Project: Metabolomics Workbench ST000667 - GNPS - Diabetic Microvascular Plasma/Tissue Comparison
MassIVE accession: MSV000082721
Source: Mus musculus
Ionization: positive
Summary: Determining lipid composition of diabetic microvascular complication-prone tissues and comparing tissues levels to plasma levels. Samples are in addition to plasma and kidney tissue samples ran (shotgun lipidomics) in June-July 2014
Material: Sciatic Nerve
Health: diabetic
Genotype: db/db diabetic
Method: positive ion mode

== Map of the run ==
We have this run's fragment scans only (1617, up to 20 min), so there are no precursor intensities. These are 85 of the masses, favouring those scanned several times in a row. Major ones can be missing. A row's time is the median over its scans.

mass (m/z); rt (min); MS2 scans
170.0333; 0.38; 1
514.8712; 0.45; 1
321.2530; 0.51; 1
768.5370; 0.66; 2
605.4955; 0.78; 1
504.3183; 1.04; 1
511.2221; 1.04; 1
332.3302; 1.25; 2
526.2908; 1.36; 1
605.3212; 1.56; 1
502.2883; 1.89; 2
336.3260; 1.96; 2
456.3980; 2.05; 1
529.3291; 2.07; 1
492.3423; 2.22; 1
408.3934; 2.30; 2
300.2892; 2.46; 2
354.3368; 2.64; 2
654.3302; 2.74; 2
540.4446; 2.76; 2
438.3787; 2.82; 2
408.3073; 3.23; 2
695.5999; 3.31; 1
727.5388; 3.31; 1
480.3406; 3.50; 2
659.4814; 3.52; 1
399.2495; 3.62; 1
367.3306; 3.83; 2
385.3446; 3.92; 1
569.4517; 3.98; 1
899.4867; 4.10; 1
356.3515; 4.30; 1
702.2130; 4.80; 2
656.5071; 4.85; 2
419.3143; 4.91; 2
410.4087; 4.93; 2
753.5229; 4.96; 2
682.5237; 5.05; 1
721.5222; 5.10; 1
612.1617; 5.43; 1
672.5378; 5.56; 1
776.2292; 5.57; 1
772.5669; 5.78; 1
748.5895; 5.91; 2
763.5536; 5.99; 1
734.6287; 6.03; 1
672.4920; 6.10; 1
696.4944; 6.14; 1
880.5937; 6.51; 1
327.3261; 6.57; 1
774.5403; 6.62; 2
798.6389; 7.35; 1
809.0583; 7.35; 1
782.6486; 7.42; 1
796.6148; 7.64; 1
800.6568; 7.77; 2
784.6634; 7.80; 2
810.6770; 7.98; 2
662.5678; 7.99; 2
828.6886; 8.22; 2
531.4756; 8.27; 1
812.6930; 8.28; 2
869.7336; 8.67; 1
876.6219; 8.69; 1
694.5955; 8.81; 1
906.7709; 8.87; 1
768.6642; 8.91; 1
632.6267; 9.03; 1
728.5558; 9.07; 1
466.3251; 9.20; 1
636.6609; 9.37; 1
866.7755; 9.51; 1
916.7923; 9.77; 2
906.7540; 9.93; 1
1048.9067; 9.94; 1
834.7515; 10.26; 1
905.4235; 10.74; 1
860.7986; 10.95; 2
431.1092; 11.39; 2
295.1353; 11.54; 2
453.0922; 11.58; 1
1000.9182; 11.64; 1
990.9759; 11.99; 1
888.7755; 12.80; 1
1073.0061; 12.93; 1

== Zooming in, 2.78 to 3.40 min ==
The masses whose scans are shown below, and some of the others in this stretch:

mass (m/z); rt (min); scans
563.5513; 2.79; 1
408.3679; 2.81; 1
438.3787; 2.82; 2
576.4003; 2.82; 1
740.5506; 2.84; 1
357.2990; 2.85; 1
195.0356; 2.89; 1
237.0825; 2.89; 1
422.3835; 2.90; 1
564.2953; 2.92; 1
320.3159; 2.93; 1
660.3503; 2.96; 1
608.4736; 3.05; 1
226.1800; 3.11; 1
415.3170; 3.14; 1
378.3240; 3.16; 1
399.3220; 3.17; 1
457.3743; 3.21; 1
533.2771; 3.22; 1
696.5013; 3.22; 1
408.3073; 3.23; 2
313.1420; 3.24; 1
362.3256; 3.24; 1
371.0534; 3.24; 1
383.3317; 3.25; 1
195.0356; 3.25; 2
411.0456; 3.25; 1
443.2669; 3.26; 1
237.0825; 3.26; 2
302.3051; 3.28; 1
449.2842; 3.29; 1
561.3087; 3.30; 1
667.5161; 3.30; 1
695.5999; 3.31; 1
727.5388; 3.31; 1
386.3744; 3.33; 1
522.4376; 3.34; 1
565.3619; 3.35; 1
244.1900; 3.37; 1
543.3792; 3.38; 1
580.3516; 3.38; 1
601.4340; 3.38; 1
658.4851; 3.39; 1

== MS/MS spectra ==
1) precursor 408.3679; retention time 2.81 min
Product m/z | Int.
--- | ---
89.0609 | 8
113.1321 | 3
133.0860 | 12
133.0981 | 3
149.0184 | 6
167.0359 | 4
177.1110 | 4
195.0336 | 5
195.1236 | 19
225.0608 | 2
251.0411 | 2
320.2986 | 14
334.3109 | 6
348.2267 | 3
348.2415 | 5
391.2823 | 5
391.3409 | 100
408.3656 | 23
Tentatively 2-[2-[2-(2-tetradecoxyethoxy)ethoxy]ethoxy]ethanol, CCCCCCCCCCCCCCOCCOCCOCCOCCO or a related isomer (C22H46O5, [M+NH4]+). (p = 0.58).
Peak formulas, by exact mass: 195.1236 = C8H19O5+; 391.3409 = C22H47O5+ (NH3 lost); 408.3656 = C22H50NO5+ (precursor)

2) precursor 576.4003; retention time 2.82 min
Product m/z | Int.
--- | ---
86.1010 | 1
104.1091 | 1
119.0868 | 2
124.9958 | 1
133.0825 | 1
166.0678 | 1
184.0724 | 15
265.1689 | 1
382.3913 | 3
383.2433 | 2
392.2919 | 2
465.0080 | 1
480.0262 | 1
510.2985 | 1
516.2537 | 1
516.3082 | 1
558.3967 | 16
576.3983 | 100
Likely the lipid LPC 22:2 (C30H58NO7P, [M+H]+). (p = 0.73).
Peak formulas, by exact mass: 119.0868 = C9H11+; 184.0724 = C5H15NO4P+; 392.2919 = C20H43NO4P+ (C10H16O3 lost); 558.3967 = C30H57NO6P+ (H2O lost); 576.3983 = C30H59NO7P+ (precursor)

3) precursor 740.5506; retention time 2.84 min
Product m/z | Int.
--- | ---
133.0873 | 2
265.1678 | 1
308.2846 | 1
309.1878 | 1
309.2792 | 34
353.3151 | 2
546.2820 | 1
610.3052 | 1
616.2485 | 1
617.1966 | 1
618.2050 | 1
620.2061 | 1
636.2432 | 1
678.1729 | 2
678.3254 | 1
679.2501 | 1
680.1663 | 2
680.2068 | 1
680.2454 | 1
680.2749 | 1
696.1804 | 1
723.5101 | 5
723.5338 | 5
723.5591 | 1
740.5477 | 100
Likely formula C38H74O12 ([M+NH4]+, ion C38H78NO12+). (p = 0.88). Class: Fatty Acyls. This scan alone may not settle the call.
Peak formulas, by exact mass: 133.0873 = C6H13O3+; 309.2792 = C20H37O2+; 740.5477 = C38H78NO12+ (precursor)
Possible structures for C38H74O12 [M+NH4]+ (probability): 15% CCCCCCCCC=CCCCCCCCC(=O)OCCOCCOCCOCCOCCOCCOCCOCCOCCOCCO (in silico); 85% other

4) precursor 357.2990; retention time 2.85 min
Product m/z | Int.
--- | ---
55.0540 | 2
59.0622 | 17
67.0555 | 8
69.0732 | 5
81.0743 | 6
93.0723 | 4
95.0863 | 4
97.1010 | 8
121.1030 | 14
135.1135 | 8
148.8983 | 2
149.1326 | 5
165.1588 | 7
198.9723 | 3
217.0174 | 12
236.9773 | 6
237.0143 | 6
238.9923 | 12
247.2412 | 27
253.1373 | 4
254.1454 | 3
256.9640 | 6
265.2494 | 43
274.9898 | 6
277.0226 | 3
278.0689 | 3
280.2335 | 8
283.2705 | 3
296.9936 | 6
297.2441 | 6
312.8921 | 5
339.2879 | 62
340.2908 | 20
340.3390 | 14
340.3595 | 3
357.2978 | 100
Likely formula C21H40O4 ([M+H]+, ion C21H41O4+).

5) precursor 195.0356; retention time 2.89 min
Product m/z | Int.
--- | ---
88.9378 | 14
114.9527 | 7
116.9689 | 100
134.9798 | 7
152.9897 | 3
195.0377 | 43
Reads as inorganic or metal-containing ion. (p = 0.80)

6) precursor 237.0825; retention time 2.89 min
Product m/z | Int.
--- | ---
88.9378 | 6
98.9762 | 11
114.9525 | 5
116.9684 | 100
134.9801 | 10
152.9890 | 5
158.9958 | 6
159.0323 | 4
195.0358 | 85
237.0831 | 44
Reads as inorganic or metal-containing ion. (p = 0.93)

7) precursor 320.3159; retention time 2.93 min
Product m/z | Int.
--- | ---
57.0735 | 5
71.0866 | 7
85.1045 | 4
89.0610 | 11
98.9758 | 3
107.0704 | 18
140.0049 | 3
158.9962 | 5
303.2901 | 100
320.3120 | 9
Tentatively 2-(2-tetradecoxyethoxy)ethanol, CCCCCCCCCCCCCCOCCOCCO or a related isomer (C18H38O3, [M+NH4]+). (p = 0.55).
Peak formulas, by exact mass: 71.0866 = C5H11+; 107.0704 = C4H11O3+; 303.2901 = C18H39O3+ (NH3 lost)

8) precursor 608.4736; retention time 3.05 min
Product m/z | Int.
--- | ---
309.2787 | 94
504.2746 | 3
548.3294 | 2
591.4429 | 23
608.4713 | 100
Likely formula C32H62O9 ([M+NH4]+, ion C32H66NO9+). (p = 1.00). Class: Fatty Acyls.
Peak formulas, by exact mass: 309.2787 = C20H37O2+; 591.4429 = C32H63O9+ (NH3 lost); 608.4713 = C32H66NO9+ (precursor)
Possible structures for C32H62O9 [M+NH4]+ (probability): 16% CCCCCCCCC=CCCCCCCCC(=O)OCCOCCOCCOCCOCCOCCOCCO (in silico); 84% other

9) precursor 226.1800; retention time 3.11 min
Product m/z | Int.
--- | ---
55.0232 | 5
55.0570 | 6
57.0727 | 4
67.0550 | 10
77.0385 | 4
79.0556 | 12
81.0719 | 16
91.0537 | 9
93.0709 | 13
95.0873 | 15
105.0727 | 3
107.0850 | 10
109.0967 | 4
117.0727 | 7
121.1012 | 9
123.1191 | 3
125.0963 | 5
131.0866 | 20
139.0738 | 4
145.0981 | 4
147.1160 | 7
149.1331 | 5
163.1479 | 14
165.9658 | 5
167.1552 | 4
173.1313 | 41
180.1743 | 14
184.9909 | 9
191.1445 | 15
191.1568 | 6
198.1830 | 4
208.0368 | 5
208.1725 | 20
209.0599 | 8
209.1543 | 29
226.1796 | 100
Composition C13H24NO2+; not identified further. (p = 0.98).
Peak formulas, by exact mass: 67.0550 = C5H7+ (C8H17NO2 lost); 77.0385 = C6H5+; 79.0556 = C6H7+ (C7H17NO2 lost); 91.0537 = C7H7+; 93.0709 = C7H9+ (C6H15NO2 lost); 107.0850 = C8H11+ (C5H13NO2 lost); 121.1012 = C9H13+ (C4H11NO2 lost); 125.0963 = C8H13O+ (C5H11NO lost); 131.0866 = C10H11+; 147.1160 = C11H15+; 149.1331 = C11H17+ (C2H7NO2 lost); 163.1479 = C12H19+ (CH5NO2 lost); 173.1313 = C13H17+ (2 H2O + NH3 lost); 180.1743 = C12H22N+ (CH2O2 lost); 191.1445 = C13H19O+ (H2O + NH3 lost); 209.1543 = C13H21O2+ (NH3 lost); 226.1796 = C13H24NO2+ (precursor)

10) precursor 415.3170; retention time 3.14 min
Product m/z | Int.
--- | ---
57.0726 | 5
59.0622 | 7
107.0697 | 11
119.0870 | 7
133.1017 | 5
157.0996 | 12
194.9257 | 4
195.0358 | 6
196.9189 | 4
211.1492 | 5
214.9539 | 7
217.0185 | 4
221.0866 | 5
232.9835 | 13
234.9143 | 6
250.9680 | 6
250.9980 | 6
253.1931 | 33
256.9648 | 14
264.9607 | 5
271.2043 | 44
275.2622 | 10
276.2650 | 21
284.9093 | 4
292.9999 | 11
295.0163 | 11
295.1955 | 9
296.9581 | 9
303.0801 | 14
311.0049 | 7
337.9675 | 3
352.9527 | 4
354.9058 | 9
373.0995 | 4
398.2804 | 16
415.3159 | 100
By mass alone: 133.1017 C10H13+, 107.0697 C4H11O3+.

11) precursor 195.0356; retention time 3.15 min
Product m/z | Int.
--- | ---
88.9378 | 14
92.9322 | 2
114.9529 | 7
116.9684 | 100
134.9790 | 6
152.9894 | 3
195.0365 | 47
Reads as inorganic or metal-containing ion. (p = 0.80)

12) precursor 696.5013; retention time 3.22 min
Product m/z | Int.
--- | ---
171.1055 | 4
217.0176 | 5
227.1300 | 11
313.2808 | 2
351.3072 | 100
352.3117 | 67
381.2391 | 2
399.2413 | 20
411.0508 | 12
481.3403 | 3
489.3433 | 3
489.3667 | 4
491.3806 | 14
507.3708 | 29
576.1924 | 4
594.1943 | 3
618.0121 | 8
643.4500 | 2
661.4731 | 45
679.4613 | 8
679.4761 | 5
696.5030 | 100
Ranked ion formulas (unconfirmed): C39H70NO9+ 0.37.

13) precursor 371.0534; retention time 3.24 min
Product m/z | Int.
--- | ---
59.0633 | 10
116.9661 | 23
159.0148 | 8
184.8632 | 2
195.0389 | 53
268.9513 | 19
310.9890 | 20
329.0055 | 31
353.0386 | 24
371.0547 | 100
Reads as metal adduct ion. (p = 0.78)

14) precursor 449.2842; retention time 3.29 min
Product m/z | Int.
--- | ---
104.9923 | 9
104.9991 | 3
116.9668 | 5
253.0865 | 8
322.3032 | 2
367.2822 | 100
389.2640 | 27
Losses from the precursor: C2H4O2 to 389.2640. Ranked ion formulas (unconfirmed): C21H41N2O8+ 0.20.

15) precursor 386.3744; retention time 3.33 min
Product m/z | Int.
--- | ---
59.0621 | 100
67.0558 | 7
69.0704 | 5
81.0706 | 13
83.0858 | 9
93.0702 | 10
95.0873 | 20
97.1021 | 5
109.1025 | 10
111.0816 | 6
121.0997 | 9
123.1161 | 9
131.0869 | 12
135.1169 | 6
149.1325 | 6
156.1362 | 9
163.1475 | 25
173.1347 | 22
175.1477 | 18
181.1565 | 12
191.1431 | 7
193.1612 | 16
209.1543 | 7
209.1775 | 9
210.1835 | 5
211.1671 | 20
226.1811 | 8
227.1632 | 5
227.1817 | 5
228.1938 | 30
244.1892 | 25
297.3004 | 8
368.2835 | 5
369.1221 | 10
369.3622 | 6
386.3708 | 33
By mass alone: 149.1325 C11H17+, 135.1169 C10H15+, 131.0869 C10H11+, 111.0816 C7H11O+, 109.1025 C8H13+, 97.1021 C7H13+, 93.0702 C7H9+, 83.0858 C6H11+, 81.0706 C6H9+, 69.0704 C5H9+.

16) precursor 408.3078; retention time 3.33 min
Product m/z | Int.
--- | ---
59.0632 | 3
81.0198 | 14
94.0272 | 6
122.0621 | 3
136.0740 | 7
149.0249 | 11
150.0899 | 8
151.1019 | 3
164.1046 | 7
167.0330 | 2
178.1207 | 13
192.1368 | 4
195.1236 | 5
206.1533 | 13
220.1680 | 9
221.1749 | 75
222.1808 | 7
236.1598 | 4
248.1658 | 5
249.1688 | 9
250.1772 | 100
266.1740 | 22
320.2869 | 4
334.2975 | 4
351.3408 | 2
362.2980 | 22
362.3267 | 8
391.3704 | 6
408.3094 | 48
Best ion formula, uncertain: C22H43NNaO4+. Another ion of the same compound would help confirm this. (p = 0.54).
Peak formulas, by exact mass: 94.0272 = C3H5NNaO+; 136.0740 = C6H11NNaO+; 150.0899 = C7H13NNaO+; 164.1046 = C8H15NNaO+; 178.1207 = C9H17NNaO+; 192.1368 = C10H19NNaO+; 221.1749 = C11H25O4+ (C11H18NNa lost); 250.1772 = C13H25NNaO2+ (C9H18O2 lost); 266.1740 = C13H25NNaO3+ (C9H18O lost); 408.3094 = C22H43NNaO4+ (precursor)

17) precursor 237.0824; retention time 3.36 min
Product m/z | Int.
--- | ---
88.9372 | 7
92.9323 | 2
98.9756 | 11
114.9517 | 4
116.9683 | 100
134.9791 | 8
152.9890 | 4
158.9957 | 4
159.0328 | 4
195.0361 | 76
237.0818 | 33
Reads as inorganic or metal-containing ion. (p = 0.93)

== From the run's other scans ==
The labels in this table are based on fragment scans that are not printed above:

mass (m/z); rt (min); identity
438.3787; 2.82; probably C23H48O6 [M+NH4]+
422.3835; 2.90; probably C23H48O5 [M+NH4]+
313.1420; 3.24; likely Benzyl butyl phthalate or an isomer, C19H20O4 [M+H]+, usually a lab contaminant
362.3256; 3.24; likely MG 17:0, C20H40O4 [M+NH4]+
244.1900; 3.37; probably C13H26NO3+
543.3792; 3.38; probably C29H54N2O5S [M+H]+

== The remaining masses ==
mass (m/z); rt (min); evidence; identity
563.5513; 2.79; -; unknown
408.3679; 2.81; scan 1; tentatively 2-[2-[2-(2-tetradecoxyethoxy)ethoxy]ethoxy]ethanol or an isomer, C22H46O5 [M+NH4]+, usually a lab contaminant
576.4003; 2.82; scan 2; likely LPC 22:2, C30H58NO7P [M+H]+
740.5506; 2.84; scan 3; probably C38H74O12 [M+NH4]+
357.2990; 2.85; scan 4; probably C21H40O4 [M+H]+
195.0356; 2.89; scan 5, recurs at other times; probably an inorganic or metal-containing ion (perhaps background, or a peak's tail)
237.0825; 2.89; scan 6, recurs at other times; probably an inorganic or metal-containing ion (perhaps background, or a peak's tail)
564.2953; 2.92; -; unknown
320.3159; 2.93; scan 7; tentatively 2-(2-tetradecoxyethoxy)ethanol or an isomer, C18H38O3 [M+NH4]+, usually a lab contaminant
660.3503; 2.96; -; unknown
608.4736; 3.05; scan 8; probably C32H62O9 [M+NH4]+
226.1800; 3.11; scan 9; C13H24NO2+
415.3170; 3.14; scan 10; unknown
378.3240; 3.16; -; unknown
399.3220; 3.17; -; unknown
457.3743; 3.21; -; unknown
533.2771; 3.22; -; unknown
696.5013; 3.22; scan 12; unknown
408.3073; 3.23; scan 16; tentatively C22H43NNaO4+
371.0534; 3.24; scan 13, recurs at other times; probably a metal adduct ion (perhaps background, or a peak's tail)
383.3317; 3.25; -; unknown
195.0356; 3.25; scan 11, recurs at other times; probably an inorganic or metal-containing ion (perhaps background, or a peak's tail)
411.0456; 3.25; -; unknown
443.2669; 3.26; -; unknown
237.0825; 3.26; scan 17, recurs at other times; probably an inorganic or metal-containing ion (perhaps background, or a peak's tail)
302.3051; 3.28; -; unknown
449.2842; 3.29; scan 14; unknown
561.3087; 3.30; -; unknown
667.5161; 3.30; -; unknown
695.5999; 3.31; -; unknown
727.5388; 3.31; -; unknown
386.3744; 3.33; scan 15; unknown
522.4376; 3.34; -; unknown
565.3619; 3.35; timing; probably [M+Na]+ of the molecule that gives 543.3792 (C29H54N2O5S)
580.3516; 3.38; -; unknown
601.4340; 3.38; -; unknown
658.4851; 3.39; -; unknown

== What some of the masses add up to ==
- At 3.38 min, 2 masses probably come from one molecule, C29H54N2O5S: 543.3792 [M+H]+ and 565.3619 [M+Na]+.